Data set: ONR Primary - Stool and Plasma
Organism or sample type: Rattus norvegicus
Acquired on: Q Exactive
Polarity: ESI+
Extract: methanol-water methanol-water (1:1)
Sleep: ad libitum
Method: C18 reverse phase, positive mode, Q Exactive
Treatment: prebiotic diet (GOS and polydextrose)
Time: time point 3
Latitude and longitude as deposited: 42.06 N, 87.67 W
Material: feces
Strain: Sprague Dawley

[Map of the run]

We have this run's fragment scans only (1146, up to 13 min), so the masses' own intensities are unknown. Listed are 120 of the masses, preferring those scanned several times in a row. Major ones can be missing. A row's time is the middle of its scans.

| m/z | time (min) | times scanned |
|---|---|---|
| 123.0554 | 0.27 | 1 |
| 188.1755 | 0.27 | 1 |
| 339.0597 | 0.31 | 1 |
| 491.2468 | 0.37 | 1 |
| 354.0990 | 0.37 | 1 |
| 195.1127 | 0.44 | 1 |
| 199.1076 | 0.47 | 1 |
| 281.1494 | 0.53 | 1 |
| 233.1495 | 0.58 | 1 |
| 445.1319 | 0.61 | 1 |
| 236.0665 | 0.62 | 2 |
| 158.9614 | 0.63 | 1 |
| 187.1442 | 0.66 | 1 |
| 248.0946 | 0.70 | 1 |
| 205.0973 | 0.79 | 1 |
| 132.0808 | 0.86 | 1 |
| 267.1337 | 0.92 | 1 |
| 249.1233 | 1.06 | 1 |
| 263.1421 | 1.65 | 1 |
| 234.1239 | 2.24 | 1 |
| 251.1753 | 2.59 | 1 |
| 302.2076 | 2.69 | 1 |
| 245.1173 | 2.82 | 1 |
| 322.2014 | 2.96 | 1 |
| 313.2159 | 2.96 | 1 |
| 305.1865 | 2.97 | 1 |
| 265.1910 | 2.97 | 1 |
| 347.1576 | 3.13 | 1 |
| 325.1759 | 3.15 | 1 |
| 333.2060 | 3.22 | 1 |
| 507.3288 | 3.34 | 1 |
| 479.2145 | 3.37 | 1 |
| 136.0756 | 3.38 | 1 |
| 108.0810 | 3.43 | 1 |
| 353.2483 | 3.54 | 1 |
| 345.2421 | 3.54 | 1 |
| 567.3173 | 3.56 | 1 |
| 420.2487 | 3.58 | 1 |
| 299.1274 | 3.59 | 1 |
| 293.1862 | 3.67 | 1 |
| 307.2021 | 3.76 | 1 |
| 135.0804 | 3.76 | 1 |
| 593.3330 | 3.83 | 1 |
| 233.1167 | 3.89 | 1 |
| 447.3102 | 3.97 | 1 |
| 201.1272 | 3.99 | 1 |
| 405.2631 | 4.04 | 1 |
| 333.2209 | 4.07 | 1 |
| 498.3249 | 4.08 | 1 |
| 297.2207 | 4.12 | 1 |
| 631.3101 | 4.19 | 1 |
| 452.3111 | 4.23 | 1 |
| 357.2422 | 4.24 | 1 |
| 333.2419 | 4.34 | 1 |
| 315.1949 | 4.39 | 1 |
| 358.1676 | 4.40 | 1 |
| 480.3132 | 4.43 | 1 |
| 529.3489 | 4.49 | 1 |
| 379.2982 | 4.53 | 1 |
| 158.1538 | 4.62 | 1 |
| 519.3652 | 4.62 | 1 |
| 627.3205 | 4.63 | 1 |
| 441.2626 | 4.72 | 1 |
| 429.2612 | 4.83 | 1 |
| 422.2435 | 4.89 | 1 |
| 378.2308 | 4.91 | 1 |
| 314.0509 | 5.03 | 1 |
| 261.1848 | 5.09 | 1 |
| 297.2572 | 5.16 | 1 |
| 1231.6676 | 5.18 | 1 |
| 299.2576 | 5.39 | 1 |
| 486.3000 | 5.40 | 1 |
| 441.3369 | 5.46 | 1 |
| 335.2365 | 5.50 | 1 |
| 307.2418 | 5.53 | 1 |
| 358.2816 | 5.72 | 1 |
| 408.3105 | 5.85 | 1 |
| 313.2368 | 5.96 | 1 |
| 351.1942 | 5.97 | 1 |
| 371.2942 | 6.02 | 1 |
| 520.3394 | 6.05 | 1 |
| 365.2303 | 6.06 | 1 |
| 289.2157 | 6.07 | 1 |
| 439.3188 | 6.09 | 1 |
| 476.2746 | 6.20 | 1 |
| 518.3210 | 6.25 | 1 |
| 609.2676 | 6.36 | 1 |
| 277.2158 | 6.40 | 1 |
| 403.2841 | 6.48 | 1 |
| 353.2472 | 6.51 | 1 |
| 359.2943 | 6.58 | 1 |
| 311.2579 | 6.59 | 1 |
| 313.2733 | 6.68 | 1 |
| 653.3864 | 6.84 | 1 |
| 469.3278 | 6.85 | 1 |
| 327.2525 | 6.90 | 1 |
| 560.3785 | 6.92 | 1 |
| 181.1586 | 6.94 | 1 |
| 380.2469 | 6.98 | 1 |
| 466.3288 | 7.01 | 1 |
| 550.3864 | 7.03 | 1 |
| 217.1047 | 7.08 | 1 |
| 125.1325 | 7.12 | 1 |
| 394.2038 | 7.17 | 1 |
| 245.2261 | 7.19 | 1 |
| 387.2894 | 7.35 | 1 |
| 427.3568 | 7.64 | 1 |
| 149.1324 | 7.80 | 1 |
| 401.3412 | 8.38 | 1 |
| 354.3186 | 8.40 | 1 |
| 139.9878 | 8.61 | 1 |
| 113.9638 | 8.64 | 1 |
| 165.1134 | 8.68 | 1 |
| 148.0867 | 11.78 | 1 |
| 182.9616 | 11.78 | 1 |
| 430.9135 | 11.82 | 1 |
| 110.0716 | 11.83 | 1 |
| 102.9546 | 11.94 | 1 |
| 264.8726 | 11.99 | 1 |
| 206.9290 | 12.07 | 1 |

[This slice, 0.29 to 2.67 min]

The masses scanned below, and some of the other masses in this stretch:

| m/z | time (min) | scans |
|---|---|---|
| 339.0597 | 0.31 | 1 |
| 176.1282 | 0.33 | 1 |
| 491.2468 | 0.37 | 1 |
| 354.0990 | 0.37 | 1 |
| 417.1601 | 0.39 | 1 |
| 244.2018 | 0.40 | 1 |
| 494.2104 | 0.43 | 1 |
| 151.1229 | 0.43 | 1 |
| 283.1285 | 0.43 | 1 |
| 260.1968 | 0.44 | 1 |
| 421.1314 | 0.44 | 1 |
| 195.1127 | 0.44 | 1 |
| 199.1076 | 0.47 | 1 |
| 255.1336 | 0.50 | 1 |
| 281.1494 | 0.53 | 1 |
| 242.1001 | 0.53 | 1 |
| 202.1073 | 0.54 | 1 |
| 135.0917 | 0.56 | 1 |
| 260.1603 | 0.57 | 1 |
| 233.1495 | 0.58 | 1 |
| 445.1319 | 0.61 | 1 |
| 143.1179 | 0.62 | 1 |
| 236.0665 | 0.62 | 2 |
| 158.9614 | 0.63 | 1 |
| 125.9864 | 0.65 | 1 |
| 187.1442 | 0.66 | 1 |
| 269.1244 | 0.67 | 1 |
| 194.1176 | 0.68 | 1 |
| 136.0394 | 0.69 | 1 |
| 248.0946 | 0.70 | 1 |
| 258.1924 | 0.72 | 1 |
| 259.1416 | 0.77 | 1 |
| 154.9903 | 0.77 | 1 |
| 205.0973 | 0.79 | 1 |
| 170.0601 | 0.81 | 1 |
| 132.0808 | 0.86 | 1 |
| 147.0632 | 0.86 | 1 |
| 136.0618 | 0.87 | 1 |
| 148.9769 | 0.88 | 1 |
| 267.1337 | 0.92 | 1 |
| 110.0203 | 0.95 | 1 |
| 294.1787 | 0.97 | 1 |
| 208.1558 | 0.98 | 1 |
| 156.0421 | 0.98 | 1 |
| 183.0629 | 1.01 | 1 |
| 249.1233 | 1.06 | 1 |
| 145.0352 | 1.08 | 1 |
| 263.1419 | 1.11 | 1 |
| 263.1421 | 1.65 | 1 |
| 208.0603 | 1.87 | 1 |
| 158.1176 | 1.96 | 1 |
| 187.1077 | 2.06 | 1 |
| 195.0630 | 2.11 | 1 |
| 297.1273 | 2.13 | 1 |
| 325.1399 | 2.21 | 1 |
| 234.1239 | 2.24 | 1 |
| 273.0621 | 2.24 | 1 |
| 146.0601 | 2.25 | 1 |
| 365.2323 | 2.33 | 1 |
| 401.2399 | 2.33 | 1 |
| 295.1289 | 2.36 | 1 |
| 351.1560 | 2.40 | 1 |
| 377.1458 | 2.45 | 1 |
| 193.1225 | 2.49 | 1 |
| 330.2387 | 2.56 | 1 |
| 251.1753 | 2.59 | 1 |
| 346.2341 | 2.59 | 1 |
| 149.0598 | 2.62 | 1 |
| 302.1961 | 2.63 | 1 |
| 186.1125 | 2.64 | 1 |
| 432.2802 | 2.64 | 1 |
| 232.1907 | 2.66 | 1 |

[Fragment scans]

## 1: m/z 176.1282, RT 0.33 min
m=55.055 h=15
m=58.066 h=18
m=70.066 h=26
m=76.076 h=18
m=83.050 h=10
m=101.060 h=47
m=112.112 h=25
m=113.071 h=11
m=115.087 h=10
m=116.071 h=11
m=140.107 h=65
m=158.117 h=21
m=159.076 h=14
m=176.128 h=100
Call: C8H18NO3+; most likely C8H17NO3 as [M+H]+. No structure assigned.
Chance of each structure for C8H17NO3 [M+H]+:
- 33% 5-(2-hydroxypropylamino)pentanoic acid, CC(O)CNCCCCC(=O)O
- 6% 5-(1-hydroxypropan-2-ylamino)pentanoic acid, CC(CO)NCCCCC(=O)O
- 61% none of these
Annotated peaks:
- m/z 55.055 C4H7+
- m/z 58.066 C3H8N+
- m/z 70.066 C4H8N+
- m/z 76.076 C3H10NO+
- m/z 83.050 C5H7O+
- m/z 101.060 C5H9O2+ (loss of C3H9NO)
- m/z 112.112 C7H14N+ (loss of CH2O2 + H2O)
- m/z 116.071 C5H10NO2+ (loss of C3H8O)
- m/z 140.107 C8H14NO+ (loss of 2 H2O)
- m/z 158.117 C8H16NO2+ (loss of H2O)
- m/z 176.128 C8H18NO3+ precursor

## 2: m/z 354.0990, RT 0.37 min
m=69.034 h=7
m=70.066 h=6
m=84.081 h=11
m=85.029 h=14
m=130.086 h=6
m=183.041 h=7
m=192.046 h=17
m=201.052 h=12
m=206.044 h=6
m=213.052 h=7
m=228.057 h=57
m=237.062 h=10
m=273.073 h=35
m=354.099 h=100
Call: Precursor loses C6H10O5 to 192.046. Fragments with one fitting formula: 130.086 C6H12NO2+, 85.029 C4H5O2+, 84.081 C5H10N+. Possible markers: 84.081 (lysine or pipecolate immonium).

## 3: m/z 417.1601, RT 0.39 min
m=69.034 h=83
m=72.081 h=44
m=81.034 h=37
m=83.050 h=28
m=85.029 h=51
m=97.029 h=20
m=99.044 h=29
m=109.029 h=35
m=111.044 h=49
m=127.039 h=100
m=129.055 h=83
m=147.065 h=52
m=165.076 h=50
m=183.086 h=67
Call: C15H29O13+; most likely C15H28O13 as [M+H]+. No structure assigned.
Annotated peaks:
- m/z 69.034 C4H5O+
- m/z 81.034 C5H5O+
- m/z 83.050 C5H7O+
- m/z 85.029 C4H5O2+
- m/z 97.029 C5H5O2+
- m/z 99.044 C5H7O2+
- m/z 109.029 C6H5O2+
- m/z 111.044 C6H7O2+
- m/z 127.039 C6H7O3+
- m/z 129.055 C6H9O3+
- m/z 147.065 C6H11O4+
- m/z 165.076 C6H13O5+
- m/z 183.086 C6H15O6+

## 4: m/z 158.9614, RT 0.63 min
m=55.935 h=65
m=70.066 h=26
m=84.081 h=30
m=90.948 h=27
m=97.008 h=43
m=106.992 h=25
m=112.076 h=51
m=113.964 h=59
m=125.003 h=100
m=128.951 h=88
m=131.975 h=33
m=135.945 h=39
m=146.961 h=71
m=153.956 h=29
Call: Likely salt cluster ion.

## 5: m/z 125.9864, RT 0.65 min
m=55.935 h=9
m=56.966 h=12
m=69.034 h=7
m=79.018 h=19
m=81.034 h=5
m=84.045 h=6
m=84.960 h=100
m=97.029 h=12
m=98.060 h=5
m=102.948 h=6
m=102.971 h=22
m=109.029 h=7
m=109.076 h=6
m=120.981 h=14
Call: Probably not a sample metabolite as such: calcium adduct ion, CaC3H4NO2+.

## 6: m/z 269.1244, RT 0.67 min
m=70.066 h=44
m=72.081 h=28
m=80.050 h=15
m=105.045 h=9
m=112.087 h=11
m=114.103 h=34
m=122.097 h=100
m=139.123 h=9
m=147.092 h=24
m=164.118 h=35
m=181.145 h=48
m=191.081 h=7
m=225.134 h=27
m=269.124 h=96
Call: Precursor loses CO2 to 225.134. Fragments with one fitting formula: 164.118 C9H14N3+, 147.092 C9H11N2+, 139.123 C8H15N2+, 122.097 C8H12N+, 114.103 C5H12N3+, 112.087 C5H10N3+, 105.045 C6H5N2+, 80.050 C5H6N+, 72.081 C4H10N+.

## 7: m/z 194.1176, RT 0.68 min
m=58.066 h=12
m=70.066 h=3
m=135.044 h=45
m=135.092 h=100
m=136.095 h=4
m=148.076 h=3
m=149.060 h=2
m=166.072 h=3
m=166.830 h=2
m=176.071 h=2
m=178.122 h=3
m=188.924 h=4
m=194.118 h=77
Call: Tentative composition C11H16NO2+.

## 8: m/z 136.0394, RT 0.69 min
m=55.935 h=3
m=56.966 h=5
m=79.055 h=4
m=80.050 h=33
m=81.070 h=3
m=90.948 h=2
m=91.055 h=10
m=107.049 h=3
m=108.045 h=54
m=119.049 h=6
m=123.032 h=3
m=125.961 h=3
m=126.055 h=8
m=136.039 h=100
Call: [M+H-H2O]+ of C7H7NO3, probably 5-Aminosalicylic acid, Nc1ccc(O)c(C(=O)O)c1. Likely class: Benzene and substituted derivatives.
Chance of each structure for C7H7NO3 [M+H-H2O]+:
- 89% 5-Aminosalicylic acid, Nc1ccc(O)c(C(=O)O)c1
- 11% none of these
Annotated peaks:
- m/z 80.050 C5H6N+ (loss of C2O2)
- m/z 108.045 C6H6NO+ (loss of CO)
- m/z 136.039 C7H6NO2+ precursor

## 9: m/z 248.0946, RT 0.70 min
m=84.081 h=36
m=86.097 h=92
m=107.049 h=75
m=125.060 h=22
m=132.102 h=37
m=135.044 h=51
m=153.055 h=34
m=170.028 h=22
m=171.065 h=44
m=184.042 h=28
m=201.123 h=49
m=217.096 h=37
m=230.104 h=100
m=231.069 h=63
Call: Precursor loses NH3 to 231.069. Fragments with one fitting formula: 132.102 C6H14NO2+, 125.060 C7H9O2+, 86.097 C5H12N+, 84.081 C5H10N+. Possible markers: 86.097 (leucine or isoleucine immonium), 84.081 (lysine or pipecolate immonium).

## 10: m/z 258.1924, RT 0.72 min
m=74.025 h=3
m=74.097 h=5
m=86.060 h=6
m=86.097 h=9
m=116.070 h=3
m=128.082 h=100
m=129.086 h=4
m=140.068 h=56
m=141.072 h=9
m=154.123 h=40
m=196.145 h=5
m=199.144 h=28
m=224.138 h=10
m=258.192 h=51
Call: C11H24N5O2+; most likely C11H23N5O2 as [M+H]+. No structure assigned.
Chance of each structure for C11H23N5O2 [M+H]+:
- 12% CC(C)CC(NC(=O)CCCN=C(N)N)C(N)=O (in silico)
- 5% CCC(C)C(NC(=O)CCCN=C(N)N)C(N)=O (in silico)
- 83% none of these
Annotated peaks:
- m/z 74.097 C4H12N+
- m/z 86.060 C4H8NO+
- m/z 86.097 C5H12N+
- m/z 128.082 C5H10N3O+
- m/z 154.123 C9H16NO+
- m/z 196.145 C10H18N3O+ (loss of CH6N2O)
- m/z 199.144 C10H19N2O2+ (loss of CH5N3)
- m/z 258.192 C11H24N5O2+ precursor

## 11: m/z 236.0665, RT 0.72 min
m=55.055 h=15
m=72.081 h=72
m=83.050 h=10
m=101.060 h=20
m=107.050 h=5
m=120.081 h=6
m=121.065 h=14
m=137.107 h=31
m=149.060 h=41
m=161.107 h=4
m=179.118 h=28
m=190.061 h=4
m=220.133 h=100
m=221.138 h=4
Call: Ion formula C10H10N3O4+; adduct and structure open. A better scan would help confirm this.

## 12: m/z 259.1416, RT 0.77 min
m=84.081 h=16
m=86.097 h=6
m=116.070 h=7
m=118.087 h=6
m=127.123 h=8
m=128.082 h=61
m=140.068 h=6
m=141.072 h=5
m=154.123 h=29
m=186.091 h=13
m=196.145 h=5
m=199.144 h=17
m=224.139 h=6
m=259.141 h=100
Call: C13H20N2NaO2+; most likely C13H20N2O2 as [M+Na]+. No structure assigned. Another ion of the same compound would help confirm this.
Annotated peaks:
- m/z 84.081 C5H10N+
- m/z 86.097 C5H12N+
- m/z 116.070 C5H10NO2+
- m/z 118.087 C5H12NO2+
- m/z 127.123 C7H15N2+
- m/z 140.068 C5H11NNaO2+
- m/z 154.123 C9H16NO+
- m/z 186.091 C12H12NO+
- m/z 199.144 C10H19N2O2+ (loss of C3HNa)
- m/z 259.141 C13H20N2NaO2+ precursor

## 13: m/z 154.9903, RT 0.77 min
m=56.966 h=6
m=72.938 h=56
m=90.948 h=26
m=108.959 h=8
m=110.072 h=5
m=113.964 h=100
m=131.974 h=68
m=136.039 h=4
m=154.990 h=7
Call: Likely inorganic or metal-containing ion.

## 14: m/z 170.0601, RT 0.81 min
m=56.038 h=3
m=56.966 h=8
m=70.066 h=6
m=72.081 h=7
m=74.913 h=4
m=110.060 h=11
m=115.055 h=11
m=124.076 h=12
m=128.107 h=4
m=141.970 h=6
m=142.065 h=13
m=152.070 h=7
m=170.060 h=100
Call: Tentatively Indoleacrylic acid, O=C(O)C=Cc1c[nH]c2ccccc12 or a related isomer (C11H9NO2, [M+H-H2O]+).

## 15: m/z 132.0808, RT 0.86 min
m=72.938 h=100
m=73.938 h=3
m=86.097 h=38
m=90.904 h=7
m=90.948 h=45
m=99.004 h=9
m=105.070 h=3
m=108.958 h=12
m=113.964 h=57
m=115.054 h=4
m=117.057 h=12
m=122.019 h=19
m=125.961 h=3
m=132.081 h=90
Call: Tentative composition C9H10N+. Much of the strong signal is not assigned to this ion.

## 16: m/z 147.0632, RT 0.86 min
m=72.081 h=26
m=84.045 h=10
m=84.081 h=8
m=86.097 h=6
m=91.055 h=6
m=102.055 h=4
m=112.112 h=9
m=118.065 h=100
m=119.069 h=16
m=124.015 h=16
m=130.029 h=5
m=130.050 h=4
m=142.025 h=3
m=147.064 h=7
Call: No confident match or formula.

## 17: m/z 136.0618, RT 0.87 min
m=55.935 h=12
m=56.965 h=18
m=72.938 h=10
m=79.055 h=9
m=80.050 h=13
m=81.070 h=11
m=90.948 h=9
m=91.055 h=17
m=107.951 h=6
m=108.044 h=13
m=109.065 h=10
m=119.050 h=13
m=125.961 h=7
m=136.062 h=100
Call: Tentative composition C5H6N5+. A better scan would help confirm this.

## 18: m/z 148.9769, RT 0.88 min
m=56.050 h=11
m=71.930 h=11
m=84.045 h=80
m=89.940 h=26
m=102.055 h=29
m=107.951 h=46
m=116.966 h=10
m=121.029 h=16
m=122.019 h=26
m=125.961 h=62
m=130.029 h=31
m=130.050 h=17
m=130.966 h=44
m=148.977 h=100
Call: Probably not a sample metabolite as such: iron adduct ion, FeC2H7NO3+.

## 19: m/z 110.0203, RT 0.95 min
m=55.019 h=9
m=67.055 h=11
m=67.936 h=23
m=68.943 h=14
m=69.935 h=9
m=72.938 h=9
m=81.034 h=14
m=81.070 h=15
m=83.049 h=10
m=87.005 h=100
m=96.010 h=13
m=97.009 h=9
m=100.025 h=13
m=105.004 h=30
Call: Likely inorganic or metal-containing ion. A better scan would help confirm this.

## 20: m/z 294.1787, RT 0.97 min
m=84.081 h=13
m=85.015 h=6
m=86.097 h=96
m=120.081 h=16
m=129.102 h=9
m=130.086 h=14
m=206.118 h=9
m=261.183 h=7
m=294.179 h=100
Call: C13H25N3NaO3+; most likely C13H25N3O3 as [M+Na]+. No structure assigned. Another ion of the same compound would help confirm this.
Annotated peaks:
- m/z 84.081 C5H10N+
- m/z 86.097 C5H12N+
- m/z 120.081 C8H10N+
- m/z 129.102 C6H13N2O+
- m/z 130.086 C6H12NO2+
- m/z 206.118 C12H16NO2+
- m/z 294.179 C13H25N3NaO3+ precursor

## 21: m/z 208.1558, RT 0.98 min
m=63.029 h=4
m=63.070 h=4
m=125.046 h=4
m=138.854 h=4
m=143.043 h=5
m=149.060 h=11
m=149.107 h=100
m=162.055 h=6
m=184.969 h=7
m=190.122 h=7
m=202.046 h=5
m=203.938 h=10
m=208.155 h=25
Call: C10H18N5+; most likely C10H17N5 as [M+H]+. No structure assigned. A better scan would help confirm this.
Annotated peaks:
- m/z 149.107 C9H13N2+ (loss of CH5N3)
- m/z 208.155 C10H18N5+ precursor

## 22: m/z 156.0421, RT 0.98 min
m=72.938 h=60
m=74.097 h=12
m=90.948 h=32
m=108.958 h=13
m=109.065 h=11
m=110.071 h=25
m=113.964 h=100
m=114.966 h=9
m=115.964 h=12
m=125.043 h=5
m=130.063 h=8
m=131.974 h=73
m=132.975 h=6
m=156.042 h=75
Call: Unknown.

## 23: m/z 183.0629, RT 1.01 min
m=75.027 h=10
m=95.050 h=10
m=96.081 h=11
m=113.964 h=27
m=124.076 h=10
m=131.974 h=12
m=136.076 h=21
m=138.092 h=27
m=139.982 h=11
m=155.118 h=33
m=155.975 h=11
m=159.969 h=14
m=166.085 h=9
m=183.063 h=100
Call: No annotation.

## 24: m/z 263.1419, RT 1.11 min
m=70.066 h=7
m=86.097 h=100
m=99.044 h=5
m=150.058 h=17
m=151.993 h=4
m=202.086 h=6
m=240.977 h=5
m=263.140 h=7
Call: C11H23N2O3S+; most likely C11H22N2O3S as [M+H]+. No structure assigned.
Chance of each structure for C11H22N2O3S [M+H]+:
- 17% Leu-met, CSCCC(NC(=O)C(N)CC(C)C)C(=O)O
- 7% H-Ile-Met-OH, CCC(C)C(N)C(=O)NC(CCSC)C(=O)O
- 76% none of these
Annotated peaks:
- m/z 70.066 C4H8N+
- m/z 86.097 C5H12N+
- m/z 99.044 C5H7O2+
- m/z 150.058 C5H12NO2S+
- m/z 263.140 C11H23N2O3S+ precursor

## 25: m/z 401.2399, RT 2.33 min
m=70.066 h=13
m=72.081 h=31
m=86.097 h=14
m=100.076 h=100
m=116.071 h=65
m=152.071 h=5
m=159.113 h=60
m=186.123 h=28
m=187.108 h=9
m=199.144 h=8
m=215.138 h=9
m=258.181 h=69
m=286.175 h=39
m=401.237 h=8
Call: C18H33N4O6+; most likely C18H32N4O6 as [M+H]+. No structure assigned.
Annotated peaks:
- m/z 70.066 C4H8N+
- m/z 72.081 C4H10N+
- m/z 86.097 C5H12N+
- m/z 100.076 C5H10NO+
- m/z 116.071 C5H10NO2+
- m/z 152.071 C8H10NO2+
- m/z 159.113 C7H15N2O2+
- m/z 186.123 C8H16N3O2+
- m/z 187.108 C8H15N2O3+
- m/z 199.144 C10H19N2O2+
- m/z 258.181 C12H24N3O3+
- m/z 286.175 C13H24N3O4+
- m/z 401.237 C18H33N4O6+ precursor

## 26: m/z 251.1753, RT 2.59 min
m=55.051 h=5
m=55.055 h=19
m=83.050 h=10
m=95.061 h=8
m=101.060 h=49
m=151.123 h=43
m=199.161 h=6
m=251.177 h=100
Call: Ion formula C14H23N2O2+; adduct and structure open.
Annotated peaks:
- m/z 55.055 C4H7+
- m/z 83.050 C5H7O+
- m/z 95.061 C5H7N2+
- m/z 101.060 C5H9O2+
- m/z 151.123 C9H15N2+
- m/z 251.177 C14H23N2O2+ precursor

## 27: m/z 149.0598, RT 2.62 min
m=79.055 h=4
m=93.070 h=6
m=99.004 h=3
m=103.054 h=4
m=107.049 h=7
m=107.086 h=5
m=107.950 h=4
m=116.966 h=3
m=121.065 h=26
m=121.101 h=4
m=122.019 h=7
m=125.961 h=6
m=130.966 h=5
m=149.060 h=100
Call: Ion formula C9H9O2+; adduct and structure open. May be an in-source fragment.
Annotated peaks:
- m/z 79.055 C6H7+ (loss of C3H2O2)
- m/z 93.070 C7H9+ (loss of C2O2)
- m/z 103.054 C8H7+ (loss of CH2O2)
- m/z 107.049 C7H7O+ (loss of C2H2O)
- m/z 121.065 C8H9O+ (loss of CO)
- m/z 149.060 C9H9O2+ precursor

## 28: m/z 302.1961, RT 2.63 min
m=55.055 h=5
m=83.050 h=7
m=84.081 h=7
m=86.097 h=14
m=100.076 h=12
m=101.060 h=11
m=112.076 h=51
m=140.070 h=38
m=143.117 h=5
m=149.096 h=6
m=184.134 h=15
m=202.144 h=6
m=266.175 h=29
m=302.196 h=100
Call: C15H28NO5+; most likely C15H27NO5 as [M+H]+. No structure assigned.
Annotated peaks:
- m/z 55.055 C4H7+
- m/z 83.050 C5H7O+
- m/z 84.081 C5H10N+
- m/z 86.097 C5H12N+
- m/z 100.076 C5H10NO+
- m/z 101.060 C5H9O2+
- m/z 112.076 C6H10NO+
- m/z 140.070 C7H10NO2+
- m/z 149.096 C10H13O+
- m/z 184.134 C10H18NO2+
- m/z 202.144 C10H20NO3+
- m/z 266.175 C15H24NO3+ (loss of 2 H2O)
- m/z 302.196 C15H28NO5+ precursor

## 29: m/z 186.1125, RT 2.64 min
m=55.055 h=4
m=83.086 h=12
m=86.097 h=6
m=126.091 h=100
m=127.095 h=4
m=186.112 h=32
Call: Ion formula C9H16NO3+; adduct and structure open.
Annotated peaks:
- m/z 83.086 C6H11+
- m/z 86.097 C5H12N+
- m/z 126.091 C7H12NO+ (loss of C2H4O2)
- m/z 186.112 C9H16NO3+ precursor

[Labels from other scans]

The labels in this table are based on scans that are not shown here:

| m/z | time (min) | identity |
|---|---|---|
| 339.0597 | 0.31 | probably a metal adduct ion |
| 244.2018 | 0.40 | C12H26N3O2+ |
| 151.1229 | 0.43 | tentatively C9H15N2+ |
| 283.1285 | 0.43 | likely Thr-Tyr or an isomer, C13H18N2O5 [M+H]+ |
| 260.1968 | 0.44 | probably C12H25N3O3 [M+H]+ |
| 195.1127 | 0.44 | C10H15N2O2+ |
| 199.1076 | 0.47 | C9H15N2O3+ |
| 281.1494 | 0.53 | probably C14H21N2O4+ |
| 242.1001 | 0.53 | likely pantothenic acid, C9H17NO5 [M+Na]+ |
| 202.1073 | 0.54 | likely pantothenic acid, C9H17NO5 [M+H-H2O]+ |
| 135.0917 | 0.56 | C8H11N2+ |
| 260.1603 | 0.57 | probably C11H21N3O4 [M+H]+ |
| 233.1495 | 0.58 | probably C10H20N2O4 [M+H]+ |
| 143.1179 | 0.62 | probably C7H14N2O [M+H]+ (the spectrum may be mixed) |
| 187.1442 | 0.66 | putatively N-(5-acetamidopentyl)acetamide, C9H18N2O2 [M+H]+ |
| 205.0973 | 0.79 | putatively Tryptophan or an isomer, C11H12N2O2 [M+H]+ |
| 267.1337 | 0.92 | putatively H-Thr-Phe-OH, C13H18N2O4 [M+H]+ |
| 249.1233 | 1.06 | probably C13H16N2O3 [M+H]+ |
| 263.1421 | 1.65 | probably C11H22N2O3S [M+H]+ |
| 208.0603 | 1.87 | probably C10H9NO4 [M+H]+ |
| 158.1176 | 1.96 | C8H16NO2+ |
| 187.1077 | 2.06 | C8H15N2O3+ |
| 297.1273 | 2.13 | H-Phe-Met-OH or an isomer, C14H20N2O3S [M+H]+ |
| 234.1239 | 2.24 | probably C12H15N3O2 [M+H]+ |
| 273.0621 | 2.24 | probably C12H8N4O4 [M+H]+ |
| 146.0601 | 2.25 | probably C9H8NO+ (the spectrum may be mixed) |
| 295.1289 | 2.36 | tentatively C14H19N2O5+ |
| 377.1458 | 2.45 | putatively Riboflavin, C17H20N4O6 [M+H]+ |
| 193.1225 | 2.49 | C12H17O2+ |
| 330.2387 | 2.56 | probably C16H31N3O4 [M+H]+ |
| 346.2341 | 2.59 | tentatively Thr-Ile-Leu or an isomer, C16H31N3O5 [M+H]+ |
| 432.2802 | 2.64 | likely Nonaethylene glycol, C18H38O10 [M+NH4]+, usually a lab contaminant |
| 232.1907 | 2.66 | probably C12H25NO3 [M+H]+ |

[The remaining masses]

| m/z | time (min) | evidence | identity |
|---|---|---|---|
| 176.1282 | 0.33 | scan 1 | probably C8H17NO3 [M+H]+ |
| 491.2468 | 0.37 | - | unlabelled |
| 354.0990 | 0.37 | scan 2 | unlabelled |
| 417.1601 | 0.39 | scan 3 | probably C15H28O13 [M+H]+ |
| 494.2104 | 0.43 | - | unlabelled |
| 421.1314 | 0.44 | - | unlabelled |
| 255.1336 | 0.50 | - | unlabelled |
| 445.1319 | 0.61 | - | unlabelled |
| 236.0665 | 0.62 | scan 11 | probably C10H10N3O4+ |
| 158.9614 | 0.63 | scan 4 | probably a salt cluster ion |
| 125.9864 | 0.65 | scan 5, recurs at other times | probably a calcium adduct ion (perhaps background, or a peak's tail) |
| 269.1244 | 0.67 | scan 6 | unlabelled |
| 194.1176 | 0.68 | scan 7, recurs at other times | tentatively C11H16NO2+ (perhaps background, or a peak's tail) |
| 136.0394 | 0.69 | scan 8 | likely 5-Aminosalicylic acid, C7H7NO3 [M+H-H2O]+ |
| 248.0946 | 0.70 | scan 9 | unlabelled |
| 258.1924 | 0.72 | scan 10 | probably C11H23N5O2 [M+H]+ |
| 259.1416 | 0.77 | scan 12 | probably C13H20N2O2 [M+Na]+ |
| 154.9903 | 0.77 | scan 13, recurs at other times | probably an inorganic or metal-containing ion (perhaps background, or a peak's tail) |
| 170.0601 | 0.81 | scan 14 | tentatively Indoleacrylic acid or an isomer, C11H9NO2 [M+H-H2O]+ |
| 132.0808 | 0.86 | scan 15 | tentatively C9H10N+ (the spectrum may be mixed) |
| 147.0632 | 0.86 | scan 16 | unlabelled |
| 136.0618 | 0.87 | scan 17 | tentatively C5H6N5+ |
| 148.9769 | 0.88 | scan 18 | probably an iron adduct ion |
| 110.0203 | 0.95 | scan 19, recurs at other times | probably an inorganic or metal-containing ion (perhaps background, or a peak's tail) |
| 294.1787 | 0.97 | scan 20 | probably C13H25N3O3 [M+Na]+ |
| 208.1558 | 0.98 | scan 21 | probably C10H17N5 [M+H]+ |
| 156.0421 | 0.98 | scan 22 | unlabelled |
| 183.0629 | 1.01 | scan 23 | unlabelled |
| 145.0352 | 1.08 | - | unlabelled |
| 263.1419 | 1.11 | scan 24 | probably C11H22N2O3S [M+H]+ |
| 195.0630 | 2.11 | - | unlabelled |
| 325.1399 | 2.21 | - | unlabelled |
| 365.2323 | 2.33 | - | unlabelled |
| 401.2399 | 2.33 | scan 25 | probably C18H32N4O6 [M+H]+ |
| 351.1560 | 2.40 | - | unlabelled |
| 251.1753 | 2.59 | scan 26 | C14H23N2O2+ |
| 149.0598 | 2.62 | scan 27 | C9H9O2+ |
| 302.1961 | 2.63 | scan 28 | probably C15H27NO5 [M+H]+ |
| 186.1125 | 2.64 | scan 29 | C9H16NO3+ |